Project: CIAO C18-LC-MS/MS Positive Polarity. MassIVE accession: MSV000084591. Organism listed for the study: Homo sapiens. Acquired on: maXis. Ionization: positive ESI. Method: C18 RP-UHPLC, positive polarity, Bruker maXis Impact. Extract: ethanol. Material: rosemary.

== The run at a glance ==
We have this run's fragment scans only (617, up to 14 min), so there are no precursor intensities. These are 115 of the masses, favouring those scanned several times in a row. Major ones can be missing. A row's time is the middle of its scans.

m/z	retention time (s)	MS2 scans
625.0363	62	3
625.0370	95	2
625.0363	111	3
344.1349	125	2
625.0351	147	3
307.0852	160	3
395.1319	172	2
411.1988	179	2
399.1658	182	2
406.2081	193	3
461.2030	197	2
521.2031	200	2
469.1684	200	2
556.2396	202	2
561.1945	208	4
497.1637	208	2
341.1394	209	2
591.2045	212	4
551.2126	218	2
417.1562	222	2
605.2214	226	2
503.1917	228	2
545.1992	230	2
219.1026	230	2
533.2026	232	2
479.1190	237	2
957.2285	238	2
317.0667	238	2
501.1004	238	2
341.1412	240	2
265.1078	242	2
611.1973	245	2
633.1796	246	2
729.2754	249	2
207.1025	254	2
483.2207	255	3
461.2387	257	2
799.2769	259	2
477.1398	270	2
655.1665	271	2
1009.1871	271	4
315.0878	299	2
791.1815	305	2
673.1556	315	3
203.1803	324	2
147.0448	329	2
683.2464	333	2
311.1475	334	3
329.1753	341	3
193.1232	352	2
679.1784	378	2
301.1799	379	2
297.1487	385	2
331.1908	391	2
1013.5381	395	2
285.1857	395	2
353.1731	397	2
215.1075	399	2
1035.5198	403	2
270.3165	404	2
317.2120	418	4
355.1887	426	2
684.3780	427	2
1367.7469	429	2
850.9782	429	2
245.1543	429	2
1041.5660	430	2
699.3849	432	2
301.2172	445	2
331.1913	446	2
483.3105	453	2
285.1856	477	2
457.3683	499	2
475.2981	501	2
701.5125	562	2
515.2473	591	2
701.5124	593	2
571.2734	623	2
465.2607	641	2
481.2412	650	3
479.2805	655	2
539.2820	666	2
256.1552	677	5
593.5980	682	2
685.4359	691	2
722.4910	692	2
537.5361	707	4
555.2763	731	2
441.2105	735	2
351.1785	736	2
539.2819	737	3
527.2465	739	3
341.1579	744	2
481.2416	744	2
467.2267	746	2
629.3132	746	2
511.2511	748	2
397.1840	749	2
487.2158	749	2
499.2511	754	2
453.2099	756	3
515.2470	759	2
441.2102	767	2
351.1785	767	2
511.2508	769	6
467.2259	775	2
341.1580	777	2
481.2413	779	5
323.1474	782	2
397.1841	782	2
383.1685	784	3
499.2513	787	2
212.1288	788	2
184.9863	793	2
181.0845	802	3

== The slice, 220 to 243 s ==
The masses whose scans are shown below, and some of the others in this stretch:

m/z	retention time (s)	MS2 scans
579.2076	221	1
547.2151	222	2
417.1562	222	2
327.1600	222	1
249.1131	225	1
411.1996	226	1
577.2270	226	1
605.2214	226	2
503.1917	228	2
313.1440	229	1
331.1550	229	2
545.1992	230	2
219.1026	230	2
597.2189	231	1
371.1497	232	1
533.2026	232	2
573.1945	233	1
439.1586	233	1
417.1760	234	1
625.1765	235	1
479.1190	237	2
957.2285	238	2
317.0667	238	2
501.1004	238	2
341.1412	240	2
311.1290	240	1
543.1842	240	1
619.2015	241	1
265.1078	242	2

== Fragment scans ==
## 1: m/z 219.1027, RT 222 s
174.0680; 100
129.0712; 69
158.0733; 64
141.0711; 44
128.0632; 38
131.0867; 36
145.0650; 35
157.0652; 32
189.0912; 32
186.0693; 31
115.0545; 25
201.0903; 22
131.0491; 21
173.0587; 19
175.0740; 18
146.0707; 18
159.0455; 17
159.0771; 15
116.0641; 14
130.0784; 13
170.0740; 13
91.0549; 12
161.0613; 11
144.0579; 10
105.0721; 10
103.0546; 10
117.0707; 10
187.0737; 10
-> Composition C13H15O3+; not identified further. Estimated probability 1.00.
Fragment ions:
  189.0912 C12H13O2+ (CH2O lost)
  186.0693 C12H10O2+•
  174.0680 C11H10O2+•
  170.0740 C12H10O+•
  161.0613 C10H9O2+ (C3H6O lost)
  159.0455 C10H7O2+ (C3H8O lost)
  158.0733 C11H10O+•
  157.0652 C11H9O+ (C2H6O2 lost)
  145.0650 C10H9O+ (C3H6O2 lost)
  144.0579 C10H8O+•
  141.0711 C11H9+ (C2H6O3 lost)
  131.0867 C10H11+ (C3H4O3 lost)
  131.0491 C9H7O+ (C4H8O2 lost)
  130.0784 C10H10+•
  129.0712 C10H9+ (C3H6O3 lost)
  128.0632 C10H8+•
  117.0707 C9H9+ (C4H6O3 lost)
  115.0545 C9H7+ (C4H8O3 lost)
  103.0546 C8H7+ (C5H8O3 lost)
  91.0549 C7H7+ (C6H8O3 lost)

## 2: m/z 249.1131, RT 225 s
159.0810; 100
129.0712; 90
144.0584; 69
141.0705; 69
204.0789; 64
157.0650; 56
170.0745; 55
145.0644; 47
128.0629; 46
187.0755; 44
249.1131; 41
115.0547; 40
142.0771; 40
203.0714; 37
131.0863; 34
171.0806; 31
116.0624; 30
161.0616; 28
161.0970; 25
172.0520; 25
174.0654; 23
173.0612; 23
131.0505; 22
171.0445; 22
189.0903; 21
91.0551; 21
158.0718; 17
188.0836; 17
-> Composition C14H17O4+; not identified further. Estimated probability 1.00.
Fragment ions:
  249.1131 precursor
  204.0789 C12H12O3+•
  203.0714 C12H11O3+ (C2H6O lost)
  188.0836 C12H12O2+•
  187.0755 C12H11O2+ (C2H6O2 lost)
  173.0612 C11H9O2+ (C3H8O2 lost)
  172.0520 C11H8O2+•
  171.0806 C12H11O+ (C2H6O3 lost)
  171.0445 C11H7O2+
  170.0745 C12H10O+•
  161.0970 C11H13O+ (C3H4O3 lost)
  161.0616 C10H9O2+ (C4H8O2 lost)
  159.0810 C11H11O+ (C3H6O3 lost)
  157.0650 C11H9O+ (C3H8O3 lost)
  144.0584 C10H8O+•
  141.0705 C11H9+ (C3H8O4 lost)
  131.0863 C10H11+ (C4H6O4 lost)
  131.0505 C9H7O+ (C5H10O3 lost)
  129.0712 C10H9+ (C4H8O4 lost)
  128.0629 C10H8+•
  116.0624 C9H8+•
  115.0547 C9H7+ (C5H10O4 lost)
  91.0551 C7H7+ (C7H10O4 lost)

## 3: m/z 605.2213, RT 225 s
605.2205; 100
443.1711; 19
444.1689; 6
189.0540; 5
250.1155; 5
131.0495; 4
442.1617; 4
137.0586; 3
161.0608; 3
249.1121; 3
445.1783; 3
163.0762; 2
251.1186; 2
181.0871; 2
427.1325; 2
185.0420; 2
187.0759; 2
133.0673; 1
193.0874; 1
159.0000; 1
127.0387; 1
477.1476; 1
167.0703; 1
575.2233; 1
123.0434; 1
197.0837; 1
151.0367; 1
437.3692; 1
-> Ion C28H38NaO13+, likely [M+Na]+ of C28H38O13; structure open. Estimated probability 0.79.
Fragment ions:
  605.2205 precursor
  443.1711 C22H28NaO8+ (C6H10O5 lost)
  442.1617 C22H27NaO8+•
  193.0874 C11H13O3+
  189.0540 C9H10NaO3+
  187.0759 C12H11O2+
  185.0420 C6H10NaO5+
  181.0871 C10H13O3+
  167.0703 C9H11O3+
  163.0762 C10H11O2+
  161.0608 C10H9O2+
  151.0367 C6H8NaO3+
  131.0495 C9H7O+
  127.0387 C6H7O3+
Structure candidates for C28H38O13 [M+Na]+, most likely first:
  5,5'-Dimethoxylariciresinol 4-O-glucoside, COc1cc(CC2COC(c3cc(OC)c(OC4OC(CO)C(O)C(O)C4O)c(OC)c3)C2CO)cc(OC)c1O: 0.32
  Tortoside B (Manglieside E), COc1cc(C2OCC(Cc3cc(OC)c(OC4OC(CO)C(O)C(O)C4O)c(OC)c3)C2CO)cc(OC)c1O: 0.18
  COc1cc(C2c3cc(OC)c(OC)c(O)c3CC(CO)C2CO)cc(OC)c1OC1OC(CO)C(O)C(O)C1O: 0.07
  not listed: 0.43

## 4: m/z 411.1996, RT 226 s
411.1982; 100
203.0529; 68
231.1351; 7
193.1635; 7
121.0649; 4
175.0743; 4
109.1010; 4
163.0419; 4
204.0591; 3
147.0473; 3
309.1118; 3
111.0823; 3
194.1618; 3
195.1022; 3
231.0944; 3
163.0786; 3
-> Ion C19H32NaO8+, likely [M+Na]+ of C19H32O8; structure open. Estimated probability 0.94.
Fragment ions:
  411.1982 precursor
  203.0529 C6H12NaO6+
  195.1022 C11H15O3+
  175.0743 C9H12NaO2+
  121.0649 C8H9O+
  109.1010 C8H13+

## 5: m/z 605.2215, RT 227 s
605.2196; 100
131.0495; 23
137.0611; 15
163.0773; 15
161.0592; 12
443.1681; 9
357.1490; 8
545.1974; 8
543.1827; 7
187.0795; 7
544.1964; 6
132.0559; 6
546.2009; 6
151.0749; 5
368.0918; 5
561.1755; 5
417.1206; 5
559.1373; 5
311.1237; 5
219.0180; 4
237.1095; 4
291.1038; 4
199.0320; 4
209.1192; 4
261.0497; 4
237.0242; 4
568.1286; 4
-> Ion C28H38NaO13+, likely [M+Na]+ of C28H38O13; structure open. A better scan would help confirm this. Estimated probability 0.74.
Fragment ions:
  605.2196 precursor
  443.1681 C22H28NaO8+ (C6H10O5 lost)
  291.1038 C19H15O3+
  237.1095 C11H18NaO4+
  209.1192 C12H17O3+
  163.0773 C10H11O2+
  161.0592 C8H10NaO2+
  131.0495 C9H7O+
Structure candidates for C28H38O13 [M+Na]+, most likely first:
  5,5'-Dimethoxylariciresinol 4-O-glucoside, COc1cc(CC2COC(c3cc(OC)c(OC4OC(CO)C(O)C(O)C4O)c(OC)c3)C2CO)cc(OC)c1O: 0.23
  Tortoside B (Manglieside E), COc1cc(C2OCC(Cc3cc(OC)c(OC4OC(CO)C(O)C(O)C4O)c(OC)c3)C2CO)cc(OC)c1O: 0.13
  COc1cc(C2c3cc(OC)c(OC)c(O)c3CC(CO)C2CO)cc(OC)c1OC1OC(CO)C(O)C(O)C1O: 0.05
  not listed: 0.59

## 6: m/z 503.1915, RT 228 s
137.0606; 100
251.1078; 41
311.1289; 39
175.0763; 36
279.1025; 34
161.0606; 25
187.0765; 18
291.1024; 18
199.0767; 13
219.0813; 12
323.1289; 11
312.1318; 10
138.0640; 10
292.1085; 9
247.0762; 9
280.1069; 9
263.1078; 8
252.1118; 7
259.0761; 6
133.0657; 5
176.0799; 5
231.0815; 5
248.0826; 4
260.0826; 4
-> Putatively Dehydrodiconiferyl alcohol 4-O-beta-D-glucopyranoside (C26H32O11, [M+H-H2O]+): COc1cc(C2Oc3c(OC)cc(C=CCO)cc3C2CO)ccc1OC1OC(CO)C(O)C(O)C1O Stereochemistry is not determined. (Phenylpropanoids and polyketides / 2-arylbenzofuran flavonoids).
Fragment ions:
  323.1289 C20H19O4+ (C6H12O6 lost)
  311.1289 C19H19O4+ (C7H12O6 lost)
  291.1024 C19H15O3+
  279.1025 C18H15O3+
  263.1078 C18H15O2+
  259.0761 C18H11O2+
  251.1078 C17H15O2+
  247.0762 C17H11O2+
  231.0815 C17H11O+
  219.0813 C16H11O+
  199.0767 C13H11O2+
  187.0765 C12H11O2+
  175.0763 C11H11O2+
  161.0606 C10H9O2+
  133.0657 C9H9O+

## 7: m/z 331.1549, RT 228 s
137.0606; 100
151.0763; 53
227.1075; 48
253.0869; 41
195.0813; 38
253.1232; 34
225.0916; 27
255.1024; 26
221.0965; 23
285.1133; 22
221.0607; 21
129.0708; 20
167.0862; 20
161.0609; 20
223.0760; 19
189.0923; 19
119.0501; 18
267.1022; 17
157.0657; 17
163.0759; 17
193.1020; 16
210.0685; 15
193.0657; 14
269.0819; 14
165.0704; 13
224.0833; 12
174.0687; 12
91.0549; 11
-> Composition C19H23O5+; not identified further. Estimated probability 1.00.
Fragment ions:
  285.1133 C17H17O4+ (C2H6O lost)
  269.0819 C16H13O4+
  267.1022 C17H15O3+
  255.1024 C16H15O3+ (C3H8O2 lost)
  253.1232 C17H17O2+ (C2H6O3 lost)
  253.0869 C16H13O3+
  227.1075 C15H15O2+ (C4H8O3 lost)
  225.0916 C15H13O2+ (C4H10O3 lost)
  224.0833 C15H12O2+•
  221.0965 C16H13O+
  210.0685 C14H10O2+•
  195.0813 C14H11O+ (C5H12O4 lost)
  193.1020 C15H13+ (C4H10O5 lost)
  189.0923 C12H13O2+ (C7H10O3 lost)
  174.0687 C11H10O2+•
  167.0862 C13H11+ (C6H12O5 lost)
  165.0704 C13H9+ (C6H14O5 lost)
  163.0759 C10H11O2+ (C9H12O3 lost)
  161.0609 C10H9O2+ (C9H14O3 lost)
  157.0657 C11H9O+ (C8H14O4 lost)
  151.0763 C9H11O2+ (C10H12O3 lost)
  129.0708 C10H9+
  119.0501 C8H7O+
  91.0549 C7H7+

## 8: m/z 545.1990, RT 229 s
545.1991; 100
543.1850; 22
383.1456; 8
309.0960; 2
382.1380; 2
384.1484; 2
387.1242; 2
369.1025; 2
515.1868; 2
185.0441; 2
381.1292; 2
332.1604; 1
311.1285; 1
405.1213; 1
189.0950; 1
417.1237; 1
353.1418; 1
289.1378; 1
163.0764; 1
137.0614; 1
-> Best ion formula, uncertain: C26H34NaO11+.

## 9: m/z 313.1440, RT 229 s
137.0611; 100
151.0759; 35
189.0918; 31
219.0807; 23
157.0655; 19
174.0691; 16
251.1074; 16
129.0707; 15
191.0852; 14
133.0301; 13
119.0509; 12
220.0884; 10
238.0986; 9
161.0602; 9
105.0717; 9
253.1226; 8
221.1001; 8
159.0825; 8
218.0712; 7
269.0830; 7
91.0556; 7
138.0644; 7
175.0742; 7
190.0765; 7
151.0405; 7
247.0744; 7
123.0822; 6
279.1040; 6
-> Composition C19H21O4+; not identified further. Estimated probability 0.99.
Fragment ions:
  279.1040 C18H15O3+
  269.0830 C16H13O4+ (C3H8 lost)
  253.1226 C17H17O2+ (C2H4O2 lost)
  251.1074 C17H15O2+ (C2H6O2 lost)
  220.0884 C16H12O+•
  219.0807 C16H11O+
  189.0918 C12H13O2+ (C7H8O2 lost)
  174.0691 C11H10O2+•
  161.0602 C10H9O2+ (C9H12O2 lost)
  157.0655 C11H9O+ (C8H12O3 lost)
  151.0759 C9H11O2+ (C10H10O2 lost)
  151.0405 C8H7O3+ (C11H14O lost)
  133.0301 C8H5O2+ (C11H16O2 lost)
  129.0707 C10H9+ (C9H12O4 lost)
  123.0822 C8H11O+ (C11H10O3 lost)
  91.0556 C7H7+

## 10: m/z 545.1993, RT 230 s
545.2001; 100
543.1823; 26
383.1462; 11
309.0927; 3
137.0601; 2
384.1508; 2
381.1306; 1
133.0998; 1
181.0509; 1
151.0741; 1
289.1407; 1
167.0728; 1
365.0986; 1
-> Best ion formula, uncertain: C26H34NaO11+. A better scan would help confirm this.

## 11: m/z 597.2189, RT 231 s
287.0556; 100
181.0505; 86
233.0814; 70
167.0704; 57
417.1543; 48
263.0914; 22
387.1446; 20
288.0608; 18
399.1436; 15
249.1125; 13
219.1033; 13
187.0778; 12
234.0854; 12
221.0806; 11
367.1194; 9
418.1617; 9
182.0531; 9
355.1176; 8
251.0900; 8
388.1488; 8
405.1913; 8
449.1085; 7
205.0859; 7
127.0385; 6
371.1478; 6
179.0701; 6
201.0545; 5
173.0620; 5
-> [M+H]+ of C28H36O14; a weak lead is COc1cc(C(=O)C2COC(c3cc(OC)c(OC4OC(CO)C(O)C(O)C4O)c(OC)c3)C2CO)cc(OC)c1O or something close to it. Estimated probability 0.51. Likely class: Lignan glycosides.
Fragment ions:
  449.1085 C21H21O11+ (C7H16O3 lost)
  417.1543 C22H25O8+ (C6H12O6 lost)
  405.1913 C22H29O7+ (C6H8O7 lost)
  399.1436 C22H23O7+ (C6H14O7 lost)
  387.1446 C21H23O7+
  355.1176 C20H19O6+
  287.0556 C15H11O6+
  263.0914 C14H15O5+
  249.1125 C14H17O4+
  233.0814 C13H13O4+
  221.0806 C12H13O4+
  219.1033 C13H15O3+
  205.0859 C12H13O3+
  201.0545 C12H9O3+
  181.0505 C9H9O4+
  179.0701 C10H11O3+
  167.0704 C9H11O3+

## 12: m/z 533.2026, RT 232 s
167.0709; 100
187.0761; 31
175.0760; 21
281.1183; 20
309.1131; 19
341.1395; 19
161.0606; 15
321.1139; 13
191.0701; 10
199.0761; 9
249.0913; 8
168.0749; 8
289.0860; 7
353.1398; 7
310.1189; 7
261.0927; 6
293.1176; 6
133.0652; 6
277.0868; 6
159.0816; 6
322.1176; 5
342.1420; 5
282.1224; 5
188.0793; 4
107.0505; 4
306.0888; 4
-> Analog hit: Dehydrodiconiferyl alcohol 4-O-beta-D-glucopyranoside | COc1cc(C2Oc3c(OC)cc(C=CCO)cc3C2CO)ccc1OC1OC(CO)C(O)C(O)C1O | [M+H-H2O]+ | delta +30.0106 | +CH2O. 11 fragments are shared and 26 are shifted. That gives C27H33O11+.
Fragment ions:
  353.1398 C21H21O5+ (C6H12O6 lost)
  341.1395 C20H21O5+ (C7H12O6 lost)
  321.1139 C20H17O4+
  309.1131 C19H17O4+
  293.1176 C19H17O3+
  289.0860 C19H13O3+
  281.1183 C18H17O3+
  277.0868 C18H13O3+
  261.0927 C18H13O2+
  249.0913 C17H13O2+
  199.0761 C13H11O2+
  191.0701 C11H11O3+
  187.0761 C12H11O2+
  175.0760 C11H11O2+
  167.0709 C9H11O3+
  161.0606 C10H9O2+
  159.0816 C11H11O+
  133.0652 C9H9O+

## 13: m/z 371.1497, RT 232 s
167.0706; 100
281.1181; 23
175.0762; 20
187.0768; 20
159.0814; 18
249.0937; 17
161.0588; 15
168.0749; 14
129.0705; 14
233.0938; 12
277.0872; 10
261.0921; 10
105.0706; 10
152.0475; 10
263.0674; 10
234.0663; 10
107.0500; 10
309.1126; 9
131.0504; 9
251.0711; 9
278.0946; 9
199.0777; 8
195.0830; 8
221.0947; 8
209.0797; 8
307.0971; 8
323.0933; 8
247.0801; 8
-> Best ion formula, uncertain: C21H23O6+. Estimated probability 0.88.
Fragment ions:
  323.0933 C19H15O5+
  309.1126 C19H17O4+ (C2H6O2 lost)
  307.0971 C19H15O4+
  281.1181 C18H17O3+ (C3H6O3 lost)
  277.0872 C18H13O3+
  261.0921 C18H13O2+
  251.0711 C16H11O3+ (C5H12O3 lost)
  249.0937 C17H13O2+ (C4H10O4 lost)
  199.0777 C13H11O2+ (C8H12O4 lost)
  187.0768 C12H11O2+ (C9H12O4 lost)
  175.0762 C11H11O2+ (C10H12O4 lost)
  167.0706 C9H11O3+
  159.0814 C11H11O+
  131.0504 C9H7O+
  129.0705 C10H9+
  107.0500 C7H7O+
  105.0706 C8H9+
Structure candidates for C21H24O7 [M+H-H2O]+, most likely first:
  Simulanol, COc1cc(C2Oc3c(OC)cc(C=CCO)cc3C2CO)cc(OC)c1O: 0.20
  not listed: 0.80

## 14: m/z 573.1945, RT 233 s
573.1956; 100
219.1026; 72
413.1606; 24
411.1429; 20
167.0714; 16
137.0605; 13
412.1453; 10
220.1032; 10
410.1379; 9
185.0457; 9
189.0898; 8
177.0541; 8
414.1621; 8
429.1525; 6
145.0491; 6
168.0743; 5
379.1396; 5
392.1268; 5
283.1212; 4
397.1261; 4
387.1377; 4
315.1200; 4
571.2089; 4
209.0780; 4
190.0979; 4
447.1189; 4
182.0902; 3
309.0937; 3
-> Best ion formula, uncertain: C27H34NaO12+. Estimated probability 0.65.
Fragment ions:
  573.1956 precursor
  429.1525 C21H26NaO8+ (C6H8O4 lost)
  411.1429 C21H24NaO7+ (C6H10O5 lost)
  410.1379 C21H23NaO7+•
  397.1261 C20H22NaO7+ (C7H12O5 lost)
  309.0937 C22H13O2+
  219.1026 C13H15O3+
  189.0898 C10H14NaO2+
  185.0457 C8H9O5+
  177.0541 C8H10NaO3+
  167.0714 C9H11O3+

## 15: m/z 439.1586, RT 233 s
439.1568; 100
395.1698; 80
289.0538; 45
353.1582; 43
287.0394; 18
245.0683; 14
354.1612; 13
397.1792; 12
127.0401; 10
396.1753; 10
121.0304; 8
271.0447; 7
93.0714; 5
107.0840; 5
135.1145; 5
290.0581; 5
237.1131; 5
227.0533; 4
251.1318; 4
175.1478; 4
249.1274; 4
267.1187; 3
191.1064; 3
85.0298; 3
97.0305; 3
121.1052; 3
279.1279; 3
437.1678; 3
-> Ion C19H28NaO10+, likely [M+Na]+ of C19H28O10; structure open. Estimated probability 0.95.
Fragment ions:
  439.1568 precursor
  395.1698 C18H28NaO8+ (CO2 lost)
  353.1582 C16H26NaO7+ (C3H2O3 lost)
  289.0538 C9H14NaO9+ (C10H14O lost)
  245.0683 C10H13O7+ (C9H15NaO3 lost)
  237.1131 C13H17O4+
  227.0533 C8H12NaO6+
  127.0401 C6H7O3+
  93.0714 C7H9+
  85.0298 C4H5O2+

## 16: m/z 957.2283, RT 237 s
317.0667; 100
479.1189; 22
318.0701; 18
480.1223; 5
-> Composition C44H45O24+; not identified further. Estimated probability 0.97. Likely class: Flavonoids.
Fragment ions:
  479.1189 C22H23O12+
  317.0667 C16H13O7+
Structure candidates for C22H22O12 [2M+H]+, most likely first:
  Isorhamnetin-3-O-glucoside, COc1cc(-c2oc3cc(O)cc(O)c3c(=O)c2OC2OC(CO)C(O)C(O)C2O)ccc1O: 0.09
  Rhamnetin 3-galactoside, COc1cc(O)c2c(=O)c(OC3OC(CO)C(O)C(O)C3O)c(-c3ccc(O)c(O)c3)oc2c1: 0.05
  not listed: 0.86

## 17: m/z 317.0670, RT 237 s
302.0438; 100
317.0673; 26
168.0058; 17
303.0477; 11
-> [M+H]+ of 6-Methoxyluteolin (C16H12O7); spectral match. COc1c(O)cc2oc(-c3ccc(O)c(O)c3)cc(=O)c2c1O Could also be 3-O-methylquercetin (COc1c(-c2ccc(O)c(O)c2)oc2cc(O)cc(O)c2c1=O). Belongs to Flavonoids.
Fragment ions:
  317.0673 precursor
  302.0438 C15H10O7+•
  168.0058 C7H4O5+•

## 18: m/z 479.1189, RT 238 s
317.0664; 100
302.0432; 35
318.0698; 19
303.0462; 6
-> Composition C22H23O12+; not identified further. Estimated probability 1.00. Likely class: Flavonoids.
Fragment ions:
  317.0664 C16H13O7+ (C6H10O5 lost)
  302.0432 C15H10O7+•

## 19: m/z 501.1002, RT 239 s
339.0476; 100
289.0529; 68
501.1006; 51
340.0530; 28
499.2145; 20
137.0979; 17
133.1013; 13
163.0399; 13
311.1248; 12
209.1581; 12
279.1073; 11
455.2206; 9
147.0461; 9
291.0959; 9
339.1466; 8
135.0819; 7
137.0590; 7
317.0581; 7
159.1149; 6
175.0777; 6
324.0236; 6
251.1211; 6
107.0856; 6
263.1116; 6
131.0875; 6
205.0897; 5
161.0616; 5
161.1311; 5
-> Best ion formula, uncertain: C22H22NaO12+. Estimated probability 0.77.
Fragment ions:
  501.1006 precursor
  339.0476 C16H12NaO7+ (C6H10O5 lost)
  289.0529 C9H14NaO9+
  163.0399 C9H7O3+
  161.0616 C10H9O2+
  137.0979 C9H13O+
  135.0819 C9H11O+
  133.1013 C10H13+
  107.0856 C8H11+

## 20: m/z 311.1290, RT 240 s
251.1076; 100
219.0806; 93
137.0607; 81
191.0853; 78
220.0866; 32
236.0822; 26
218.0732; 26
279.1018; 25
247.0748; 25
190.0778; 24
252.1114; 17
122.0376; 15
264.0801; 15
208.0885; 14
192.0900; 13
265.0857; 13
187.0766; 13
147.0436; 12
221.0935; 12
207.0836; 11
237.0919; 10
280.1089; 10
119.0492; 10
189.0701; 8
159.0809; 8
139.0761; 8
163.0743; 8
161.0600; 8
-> Composition C19H19O4+; not identified further. Estimated probability 1.00.
Fragment ions:
  279.1018 C18H15O3+ (CH4O lost)
  265.0857 C17H13O3+ (C2H6O lost)
  264.0801 C17H12O3+•
  251.1076 C17H15O2+ (C2H4O2 lost)
  237.0919 C16H13O2+ (C3H6O2 lost)
  219.0806 C16H11O+ (C3H8O3 lost)
  218.0732 C16H10O+•
  208.0885 C15H12O+•
  191.0853 C15H11+ (C4H8O4 lost)
  190.0778 C15H10+•
  189.0701 C15H9+ (C4H10O4 lost)
  187.0766 C12H11O2+ (C7H8O2 lost)
  161.0600 C10H9O2+ (C9H10O2 lost)
  159.0809 C11H11O+ (C8H8O3 lost)
  139.0761 C8H11O2+ (C11H8O2 lost)
  122.0376 C7H6O2+•
  119.0492 C8H7O+ (C11H12O3 lost)

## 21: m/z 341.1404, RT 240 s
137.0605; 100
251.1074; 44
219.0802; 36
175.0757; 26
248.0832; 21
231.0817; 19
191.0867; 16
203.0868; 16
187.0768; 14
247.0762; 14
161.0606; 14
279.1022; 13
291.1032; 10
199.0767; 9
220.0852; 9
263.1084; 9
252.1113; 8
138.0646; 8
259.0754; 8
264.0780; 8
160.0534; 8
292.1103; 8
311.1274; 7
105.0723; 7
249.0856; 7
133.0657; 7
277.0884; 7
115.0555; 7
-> Composition C20H21O5+; not identified further. Estimated probability 1.00.
Fragment ions:
  311.1274 C19H19O4+ (CH2O lost)
  291.1032 C19H15O3+
  279.1022 C18H15O3+ (C2H6O2 lost)
  277.0884 C18H13O3+
  263.1084 C18H15O2+ (C2H6O3 lost)
  259.0754 C18H11O2+
  251.1074 C17H15O2+ (C3H6O3 lost)
  248.0832 C17H12O2+•
  247.0762 C17H11O2+
  231.0817 C17H11O+
  219.0802 C16H11O+ (C4H10O4 lost)
  203.0868 C16H11+ (C4H10O5 lost)
  199.0767 C13H11O2+ (C7H10O3 lost)
  191.0867 C15H11+ (C5H10O5 lost)
  187.0768 C12H11O2+ (C8H10O3 lost)
  175.0757 C11H11O2+ (C9H10O3 lost)
  161.0606 C10H9O2+ (C10H12O3 lost)
  133.0657 C9H9O+
  115.0555 C9H7+

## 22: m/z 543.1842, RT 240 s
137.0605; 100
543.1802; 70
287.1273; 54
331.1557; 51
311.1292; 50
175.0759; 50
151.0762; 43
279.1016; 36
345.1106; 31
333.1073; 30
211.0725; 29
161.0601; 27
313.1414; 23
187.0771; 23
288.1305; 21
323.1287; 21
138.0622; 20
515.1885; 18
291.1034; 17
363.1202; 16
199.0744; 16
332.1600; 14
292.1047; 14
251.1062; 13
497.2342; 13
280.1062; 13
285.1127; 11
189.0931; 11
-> Mass differences fit CO to 515.1885, C6H12O6 to 363.1202.

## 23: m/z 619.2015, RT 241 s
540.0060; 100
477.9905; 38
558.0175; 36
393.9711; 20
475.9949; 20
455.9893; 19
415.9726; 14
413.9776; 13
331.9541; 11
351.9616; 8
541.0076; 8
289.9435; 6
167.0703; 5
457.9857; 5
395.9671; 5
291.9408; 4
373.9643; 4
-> Composition C28H36NaO14+; not identified further. This ion alone may not settle the call. Much of the strong signal is not assigned to this ion.

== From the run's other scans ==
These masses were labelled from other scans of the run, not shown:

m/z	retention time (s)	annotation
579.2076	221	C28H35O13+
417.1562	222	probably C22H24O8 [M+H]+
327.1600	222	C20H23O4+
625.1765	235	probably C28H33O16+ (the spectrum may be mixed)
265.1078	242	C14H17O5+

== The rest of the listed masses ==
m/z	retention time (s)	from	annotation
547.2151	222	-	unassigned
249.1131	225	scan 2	C14H17O4+
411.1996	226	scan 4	probably C19H32O8 [M+Na]+
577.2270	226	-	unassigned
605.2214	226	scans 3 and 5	probably C28H38O13 [M+Na]+
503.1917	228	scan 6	putatively Dehydrodiconiferyl alcohol 4-O-beta-D-glucopyranoside or an isomer, C26H32O11 [M+H-H2O]+
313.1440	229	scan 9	C19H21O4+
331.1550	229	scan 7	C19H23O5+
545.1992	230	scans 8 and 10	tentatively C26H34NaO11+
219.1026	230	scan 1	C13H15O3+
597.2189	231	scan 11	tentatively COc1cc(C(=O)C2COC(c3cc(OC)c(OC4OC(CO)C(O)C(O)C4O)c(OC)c3)C2CO)cc(OC)c1O or an isomer, C28H36O14 [M+H]+
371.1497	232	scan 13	tentatively C21H23O6+
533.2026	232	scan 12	C27H33O11+
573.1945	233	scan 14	tentatively C27H34NaO12+
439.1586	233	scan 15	probably C19H28O10 [M+Na]+
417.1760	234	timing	probably [M+H]+ of the molecule that gives 439.1586 (C19H28O10)
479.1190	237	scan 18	C22H23O12+
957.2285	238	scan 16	C44H45O24+
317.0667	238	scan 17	putatively 6-Methoxyluteolin or an isomer, C16H12O7 [M+H]+
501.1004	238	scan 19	tentatively C22H22NaO12+
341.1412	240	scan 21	C20H21O5+
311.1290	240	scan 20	C19H19O4+
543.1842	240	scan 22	unassigned
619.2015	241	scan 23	probably C28H36NaO14+ (the spectrum may be mixed)

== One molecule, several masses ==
- At 233 s, 2 masses probably come from one molecule, C19H28O10: 439.1586 [M+Na]+ and 417.1760 [M+H]+.